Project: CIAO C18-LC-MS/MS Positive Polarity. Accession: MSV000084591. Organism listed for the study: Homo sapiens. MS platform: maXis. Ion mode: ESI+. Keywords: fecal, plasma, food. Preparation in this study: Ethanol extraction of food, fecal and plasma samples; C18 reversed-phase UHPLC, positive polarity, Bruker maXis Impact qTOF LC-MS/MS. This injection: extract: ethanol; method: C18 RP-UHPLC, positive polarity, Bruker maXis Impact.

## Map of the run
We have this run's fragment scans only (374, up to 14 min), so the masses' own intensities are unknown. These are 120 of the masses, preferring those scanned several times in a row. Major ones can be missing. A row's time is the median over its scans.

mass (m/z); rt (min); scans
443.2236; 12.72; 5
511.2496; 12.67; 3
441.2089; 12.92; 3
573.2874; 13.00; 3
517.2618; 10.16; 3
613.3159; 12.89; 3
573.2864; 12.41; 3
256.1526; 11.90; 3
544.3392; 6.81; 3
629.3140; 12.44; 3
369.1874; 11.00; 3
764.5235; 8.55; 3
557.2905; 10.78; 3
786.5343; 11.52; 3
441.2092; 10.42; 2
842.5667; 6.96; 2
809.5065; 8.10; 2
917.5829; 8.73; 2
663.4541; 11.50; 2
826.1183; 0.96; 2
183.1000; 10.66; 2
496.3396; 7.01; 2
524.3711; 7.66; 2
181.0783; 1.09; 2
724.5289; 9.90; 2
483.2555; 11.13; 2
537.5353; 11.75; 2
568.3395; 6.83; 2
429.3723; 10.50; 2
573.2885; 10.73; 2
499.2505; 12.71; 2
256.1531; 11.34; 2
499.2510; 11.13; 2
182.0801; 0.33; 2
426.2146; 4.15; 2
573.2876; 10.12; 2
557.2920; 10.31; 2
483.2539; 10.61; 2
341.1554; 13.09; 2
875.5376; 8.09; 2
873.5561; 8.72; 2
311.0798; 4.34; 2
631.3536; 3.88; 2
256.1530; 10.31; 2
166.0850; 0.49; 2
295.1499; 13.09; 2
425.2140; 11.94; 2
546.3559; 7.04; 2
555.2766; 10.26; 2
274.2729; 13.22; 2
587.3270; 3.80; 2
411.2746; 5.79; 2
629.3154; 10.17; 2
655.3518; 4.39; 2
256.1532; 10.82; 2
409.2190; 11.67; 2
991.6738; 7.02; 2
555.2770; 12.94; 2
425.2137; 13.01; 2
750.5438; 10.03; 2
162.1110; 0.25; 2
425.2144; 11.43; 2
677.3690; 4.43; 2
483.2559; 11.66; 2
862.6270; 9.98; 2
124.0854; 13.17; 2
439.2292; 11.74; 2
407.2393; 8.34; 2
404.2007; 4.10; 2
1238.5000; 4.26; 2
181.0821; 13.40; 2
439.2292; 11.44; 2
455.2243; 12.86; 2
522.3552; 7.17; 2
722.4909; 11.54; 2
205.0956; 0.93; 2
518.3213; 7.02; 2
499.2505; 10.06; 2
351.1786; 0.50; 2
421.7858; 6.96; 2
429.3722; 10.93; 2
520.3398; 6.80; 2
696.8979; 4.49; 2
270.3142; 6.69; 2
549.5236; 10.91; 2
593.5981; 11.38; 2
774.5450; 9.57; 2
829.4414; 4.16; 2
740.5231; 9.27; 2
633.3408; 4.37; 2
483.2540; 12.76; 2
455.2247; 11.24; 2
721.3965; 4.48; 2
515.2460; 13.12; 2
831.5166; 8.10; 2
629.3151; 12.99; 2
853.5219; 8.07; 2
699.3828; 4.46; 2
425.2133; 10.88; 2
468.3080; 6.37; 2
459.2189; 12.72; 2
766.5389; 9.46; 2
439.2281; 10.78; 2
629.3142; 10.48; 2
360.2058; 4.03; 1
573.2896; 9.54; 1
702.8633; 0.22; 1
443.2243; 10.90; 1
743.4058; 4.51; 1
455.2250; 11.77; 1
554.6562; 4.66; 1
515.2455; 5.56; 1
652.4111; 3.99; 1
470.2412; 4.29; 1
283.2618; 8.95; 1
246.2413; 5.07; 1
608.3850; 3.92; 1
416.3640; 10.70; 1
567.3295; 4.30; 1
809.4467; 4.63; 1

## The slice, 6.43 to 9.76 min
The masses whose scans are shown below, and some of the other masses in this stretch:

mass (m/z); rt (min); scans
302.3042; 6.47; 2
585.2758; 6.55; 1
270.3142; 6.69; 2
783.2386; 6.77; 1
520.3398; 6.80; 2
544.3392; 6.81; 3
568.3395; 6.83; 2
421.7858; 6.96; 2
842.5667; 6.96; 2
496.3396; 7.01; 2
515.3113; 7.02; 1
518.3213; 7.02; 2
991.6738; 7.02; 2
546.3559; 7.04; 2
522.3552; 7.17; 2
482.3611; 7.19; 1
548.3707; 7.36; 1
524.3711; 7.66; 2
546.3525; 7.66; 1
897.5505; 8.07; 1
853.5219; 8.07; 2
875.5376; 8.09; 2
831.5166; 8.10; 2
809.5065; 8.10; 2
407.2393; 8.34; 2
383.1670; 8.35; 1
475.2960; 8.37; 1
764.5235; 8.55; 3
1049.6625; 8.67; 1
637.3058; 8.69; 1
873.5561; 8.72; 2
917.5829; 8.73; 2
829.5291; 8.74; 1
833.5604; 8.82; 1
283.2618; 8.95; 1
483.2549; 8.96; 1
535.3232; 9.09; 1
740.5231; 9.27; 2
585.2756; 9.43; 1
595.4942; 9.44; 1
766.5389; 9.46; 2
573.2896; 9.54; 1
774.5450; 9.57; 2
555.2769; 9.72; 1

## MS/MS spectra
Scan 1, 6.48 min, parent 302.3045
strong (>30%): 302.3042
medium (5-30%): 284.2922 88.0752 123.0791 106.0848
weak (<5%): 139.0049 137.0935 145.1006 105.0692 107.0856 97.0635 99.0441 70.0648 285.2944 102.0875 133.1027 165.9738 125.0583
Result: Composition C18H40NO2+; not identified further.

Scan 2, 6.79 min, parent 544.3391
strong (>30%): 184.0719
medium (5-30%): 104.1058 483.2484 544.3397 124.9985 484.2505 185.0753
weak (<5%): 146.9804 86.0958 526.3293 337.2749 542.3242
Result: Probably LPC 20:4, C28H50NO7P, as [M+H]+.
Peak assignments: 86.0958 C5H12N+; 104.1058 C5H14NO+; 124.9985 C2H6O4P+; 184.0719 C5H15NO4P+; 526.3293 C28H49NO6P+; 544.3397 C28H51NO7P+ precursor

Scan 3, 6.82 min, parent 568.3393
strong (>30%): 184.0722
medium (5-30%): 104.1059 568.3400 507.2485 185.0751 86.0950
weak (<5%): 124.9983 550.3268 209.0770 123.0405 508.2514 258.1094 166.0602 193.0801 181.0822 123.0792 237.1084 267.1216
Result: Probably LPC 22:6, C30H50NO7P, as [M+H]+.
Peak assignments: 86.0950 C5H12N+; 104.1059 C5H14NO+; 124.9983 C2H6O4P+; 550.3268 C30H49NO6P+; 568.3400 C30H51NO7P+ precursor

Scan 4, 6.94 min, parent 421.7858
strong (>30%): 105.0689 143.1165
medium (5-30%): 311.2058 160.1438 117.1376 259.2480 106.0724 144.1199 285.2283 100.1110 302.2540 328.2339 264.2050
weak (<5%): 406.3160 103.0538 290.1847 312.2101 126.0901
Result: Small ions: 160.1438 C7H18N3O+, 117.1376 C6H17N2+, 100.1110 C6H14N+.

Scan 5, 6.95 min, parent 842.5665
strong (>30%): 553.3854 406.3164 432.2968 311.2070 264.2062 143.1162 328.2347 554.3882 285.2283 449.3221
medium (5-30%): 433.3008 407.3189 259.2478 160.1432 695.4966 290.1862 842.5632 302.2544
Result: Small ions: 160.1432 C7H18N3O+.

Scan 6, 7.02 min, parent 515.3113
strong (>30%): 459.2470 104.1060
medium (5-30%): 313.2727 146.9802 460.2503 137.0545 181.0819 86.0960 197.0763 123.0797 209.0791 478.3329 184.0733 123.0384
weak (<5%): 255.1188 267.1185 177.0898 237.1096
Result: Candidate ion formulas, none certain: C29H43N2O6+ 0.17. Precursor loses C4H8 to 459.2470. Small ions: 104.1060 C5H14NO+, 86.0960 C5H12N+. Commonly read as 104.1060 (choline), though other structures fit.

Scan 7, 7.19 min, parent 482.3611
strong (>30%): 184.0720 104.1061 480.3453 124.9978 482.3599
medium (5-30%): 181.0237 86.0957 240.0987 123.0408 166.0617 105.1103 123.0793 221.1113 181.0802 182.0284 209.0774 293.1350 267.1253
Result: Probably LPC O-16:0, C24H52NO6P, as [M+H]+.
Peak assignments: 86.0957 C5H12N+; 104.1061 C5H14NO+; 124.9978 C2H6O4P+; 166.0617 C5H13NO3P+; 181.0237 C5H10O5P+; 184.0720 C5H15NO4P+; 482.3599 C24H53NO6P+ precursor

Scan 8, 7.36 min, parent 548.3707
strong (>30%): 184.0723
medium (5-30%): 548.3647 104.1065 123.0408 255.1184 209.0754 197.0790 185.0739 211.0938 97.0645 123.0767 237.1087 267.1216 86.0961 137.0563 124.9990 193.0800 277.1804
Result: lysophosphatidylcholine; LPC 20:2; C28H54NO7P; [M+H]+.
Peak assignments: 86.0961 C5H12N+; 97.0645 C6H9O+; 104.1065 C5H14NO+; 124.9990 C2H6O4P+; 211.0938 C11H15O4+; 548.3647 C28H55NO7P+ precursor

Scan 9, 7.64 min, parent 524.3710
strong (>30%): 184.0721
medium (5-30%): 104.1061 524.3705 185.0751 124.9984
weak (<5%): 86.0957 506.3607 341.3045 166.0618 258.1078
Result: lysophosphatidylcholine; LPC 18:0; C26H54NO7P; [M+H]+.
Peak assignments: 86.0957 C5H12N+; 104.1061 C5H14NO+; 124.9984 C2H6O4P+; 506.3607 C26H53NO6P+; 524.3705 C26H55NO7P+ precursor

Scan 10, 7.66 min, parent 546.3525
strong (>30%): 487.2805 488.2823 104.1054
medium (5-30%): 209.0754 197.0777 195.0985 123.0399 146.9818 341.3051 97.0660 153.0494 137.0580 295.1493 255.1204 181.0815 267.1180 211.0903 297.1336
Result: Comes out with scan 9, and together they fit one molecule, C26H54NO7P, as [M+H]+ there and [M+Na]+ here. The ion is then C26H54NNaO7P+.
Peak assignments: 104.1054 C5H14NO+; 153.0494 C6H10NaO3+; 211.0903 C9H16NaO4+

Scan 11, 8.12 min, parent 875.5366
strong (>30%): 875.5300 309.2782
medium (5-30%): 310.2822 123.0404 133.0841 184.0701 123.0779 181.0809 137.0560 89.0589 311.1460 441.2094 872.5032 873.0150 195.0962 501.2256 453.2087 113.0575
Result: Small ions: 89.0589 C4H9O2+. Commonly read as 89.0589 (polyethylene glycol unit), though other structures fit.

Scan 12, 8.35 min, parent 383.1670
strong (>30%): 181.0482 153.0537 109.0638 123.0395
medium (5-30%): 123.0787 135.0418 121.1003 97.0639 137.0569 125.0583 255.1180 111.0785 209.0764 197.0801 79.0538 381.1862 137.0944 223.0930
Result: Best ion formula, uncertain: C19H27O8+. This spectrum alone may not be enough to confirm it.
Peak assignments: 79.0538 C6H7+; 97.0639 C6H9O+; 109.0638 C7H9O+; 111.0785 C7H11O+; 121.1003 C9H13+; 125.0583 C7H9O2+; 135.0418 C8H7O2+; 137.0944 C9H13O+; 153.0537 C8H9O3+; 181.0482 C9H9O4+

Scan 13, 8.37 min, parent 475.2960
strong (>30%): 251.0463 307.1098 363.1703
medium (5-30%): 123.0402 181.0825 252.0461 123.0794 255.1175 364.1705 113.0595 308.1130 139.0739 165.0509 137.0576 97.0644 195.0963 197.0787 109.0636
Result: Best ion formula, uncertain: C28H44O4P+. A better scan would help confirm this.

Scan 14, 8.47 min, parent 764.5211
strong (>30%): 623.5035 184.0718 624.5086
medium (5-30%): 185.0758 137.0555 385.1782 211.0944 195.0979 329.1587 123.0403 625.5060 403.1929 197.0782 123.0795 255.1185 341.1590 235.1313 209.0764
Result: Best ion formula, uncertain: C43H75NO8P+. Class: Glycerophospholipids.
Peak assignments: 184.0718 C5H15NO4P+; 211.0944 C11H15O4+; 235.1313 C14H19O3+; 623.5035 C41H67O4+

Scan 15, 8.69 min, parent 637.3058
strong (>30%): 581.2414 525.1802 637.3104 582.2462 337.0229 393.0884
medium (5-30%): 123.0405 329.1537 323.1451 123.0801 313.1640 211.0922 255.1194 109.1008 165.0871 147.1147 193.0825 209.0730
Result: Precursor loses C4H8 to 581.2414. Small ions: 109.1008 C8H13+.

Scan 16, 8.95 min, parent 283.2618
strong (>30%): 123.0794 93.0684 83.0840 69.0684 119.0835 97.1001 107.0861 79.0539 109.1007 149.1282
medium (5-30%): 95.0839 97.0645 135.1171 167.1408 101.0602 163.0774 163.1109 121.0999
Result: Likely formula C18H34O2 ([M+H]+, ion C18H35O2+).
Peak assignments: 69.0684 C5H9+; 79.0539 C6H7+; 83.0840 C6H11+; 93.0684 C7H9+; 95.0839 C7H11+; 97.0645 C6H9O+; 97.1001 C7H13+; 101.0602 C5H9O2+; 107.0861 C8H11+; 109.1007 C8H13+; 119.0835 C9H11+; 121.0999 C9H13+; 135.1171 C10H15+; 167.1408 C11H19O+

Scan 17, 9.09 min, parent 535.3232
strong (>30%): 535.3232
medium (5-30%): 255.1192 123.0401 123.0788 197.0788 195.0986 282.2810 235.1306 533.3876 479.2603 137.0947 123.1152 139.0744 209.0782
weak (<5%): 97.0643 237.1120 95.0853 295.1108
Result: Best ion formula, uncertain: C28H48NaO8+. This ion alone may not settle the call.
Peak assignments: 95.0853 C7H11+; 97.0643 C6H9O+; 123.1152 C9H15+; 137.0947 C9H13O+; 139.0744 C8H11O2+; 295.1108 C13H20NaO6+; 479.2603 C24H40NaO8+; 535.3232 C28H48NaO8+ precursor

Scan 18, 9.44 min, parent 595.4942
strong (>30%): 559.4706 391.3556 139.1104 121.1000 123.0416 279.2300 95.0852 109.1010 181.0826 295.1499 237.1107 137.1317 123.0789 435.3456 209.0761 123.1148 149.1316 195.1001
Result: Best ion formula, uncertain: C36H67O6+. This spectrum alone may not be enough to confirm it.
Peak assignments: 95.0852 C7H11+; 109.1010 C8H13+; 121.1000 C9H13+; 123.1148 C9H15+; 137.1317 C10H17+; 139.1104 C9H15O+; 149.1316 C11H17+; 279.2300 C18H31O2+; 295.1499 C16H23O5+; 391.3556 C26H47O2+; 435.3456 C27H47O4+; 559.4706 C36H63O4+

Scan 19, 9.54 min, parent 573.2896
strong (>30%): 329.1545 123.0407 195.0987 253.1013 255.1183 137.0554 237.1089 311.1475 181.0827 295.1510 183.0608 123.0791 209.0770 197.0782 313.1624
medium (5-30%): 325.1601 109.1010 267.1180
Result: Small ions: 109.1010 C8H13+.

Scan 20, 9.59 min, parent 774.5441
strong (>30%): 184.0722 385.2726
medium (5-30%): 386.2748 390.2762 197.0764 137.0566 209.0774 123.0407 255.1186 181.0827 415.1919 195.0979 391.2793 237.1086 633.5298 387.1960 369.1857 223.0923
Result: Best ion formula, uncertain: C45H77NO7P+. Class: Glycerophospholipids.
Peak assignments: 385.2726 C25H37O3+; 633.5298 C40H74O3P+

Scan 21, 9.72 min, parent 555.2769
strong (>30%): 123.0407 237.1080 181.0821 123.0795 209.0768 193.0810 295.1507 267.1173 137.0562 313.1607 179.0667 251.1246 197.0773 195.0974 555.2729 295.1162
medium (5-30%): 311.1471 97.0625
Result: Candidate ion formulas, none certain: C26H44NaO11+ 0.11.

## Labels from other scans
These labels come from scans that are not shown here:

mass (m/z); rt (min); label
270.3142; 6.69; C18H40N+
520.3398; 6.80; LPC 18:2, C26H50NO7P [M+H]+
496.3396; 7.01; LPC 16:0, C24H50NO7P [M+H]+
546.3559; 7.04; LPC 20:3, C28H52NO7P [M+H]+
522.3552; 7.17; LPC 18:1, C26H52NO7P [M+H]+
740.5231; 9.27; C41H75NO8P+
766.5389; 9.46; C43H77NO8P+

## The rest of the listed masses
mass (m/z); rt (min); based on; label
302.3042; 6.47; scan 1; probably C18H40NO2+
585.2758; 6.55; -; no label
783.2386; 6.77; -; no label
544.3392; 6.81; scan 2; likely LPC 20:4, C28H50NO7P [M+H]+
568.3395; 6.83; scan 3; likely LPC 22:6, C30H50NO7P [M+H]+
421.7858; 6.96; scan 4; no label
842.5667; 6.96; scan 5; no label
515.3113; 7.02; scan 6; no label
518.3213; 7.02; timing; probably [M+Na]+ of the molecule that gives 496.3396 (LPC 16:0)
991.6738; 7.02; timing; probably [2M+H]+ of the molecule that gives 496.3396 (LPC 16:0)
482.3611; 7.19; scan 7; likely LPC O-16:0, C24H52NO6P [M+H]+
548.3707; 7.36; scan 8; LPC 20:2, C28H54NO7P [M+H]+
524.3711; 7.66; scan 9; LPC 18:0, C26H54NO7P [M+H]+
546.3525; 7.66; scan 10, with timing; probably [M+Na]+ of the molecule that gives 524.3711 (LPC 18:0)
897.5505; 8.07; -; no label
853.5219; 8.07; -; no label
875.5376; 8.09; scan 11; no label
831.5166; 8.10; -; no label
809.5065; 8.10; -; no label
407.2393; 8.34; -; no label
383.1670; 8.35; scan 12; tentatively C19H27O8+
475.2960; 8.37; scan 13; tentatively C28H44O4P+
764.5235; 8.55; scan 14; tentatively C43H75NO8P+
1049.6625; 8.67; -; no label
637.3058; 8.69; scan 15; no label
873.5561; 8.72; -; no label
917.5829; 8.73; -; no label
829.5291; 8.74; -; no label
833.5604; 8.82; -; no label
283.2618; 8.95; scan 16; probably C18H34O2 [M+H]+
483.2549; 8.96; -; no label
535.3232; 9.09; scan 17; tentatively C28H48NaO8+
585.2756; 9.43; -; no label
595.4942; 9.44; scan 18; tentatively C36H67O6+
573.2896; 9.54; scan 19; no label
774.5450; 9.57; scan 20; tentatively C45H77NO7P+
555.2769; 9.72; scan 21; no label

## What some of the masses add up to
- At 7.01 min, 3 masses probably come from one molecule, LPC 16:0 (C24H50NO7P): 496.3396 [M+H]+, 518.3213 [M+Na]+ and 991.6738 [2M+H]+.
- At 7.66 min, 2 masses probably come from one molecule, LPC 18:0 (C26H54NO7P): 524.3711 [M+H]+ and 546.3525 [M+Na]+.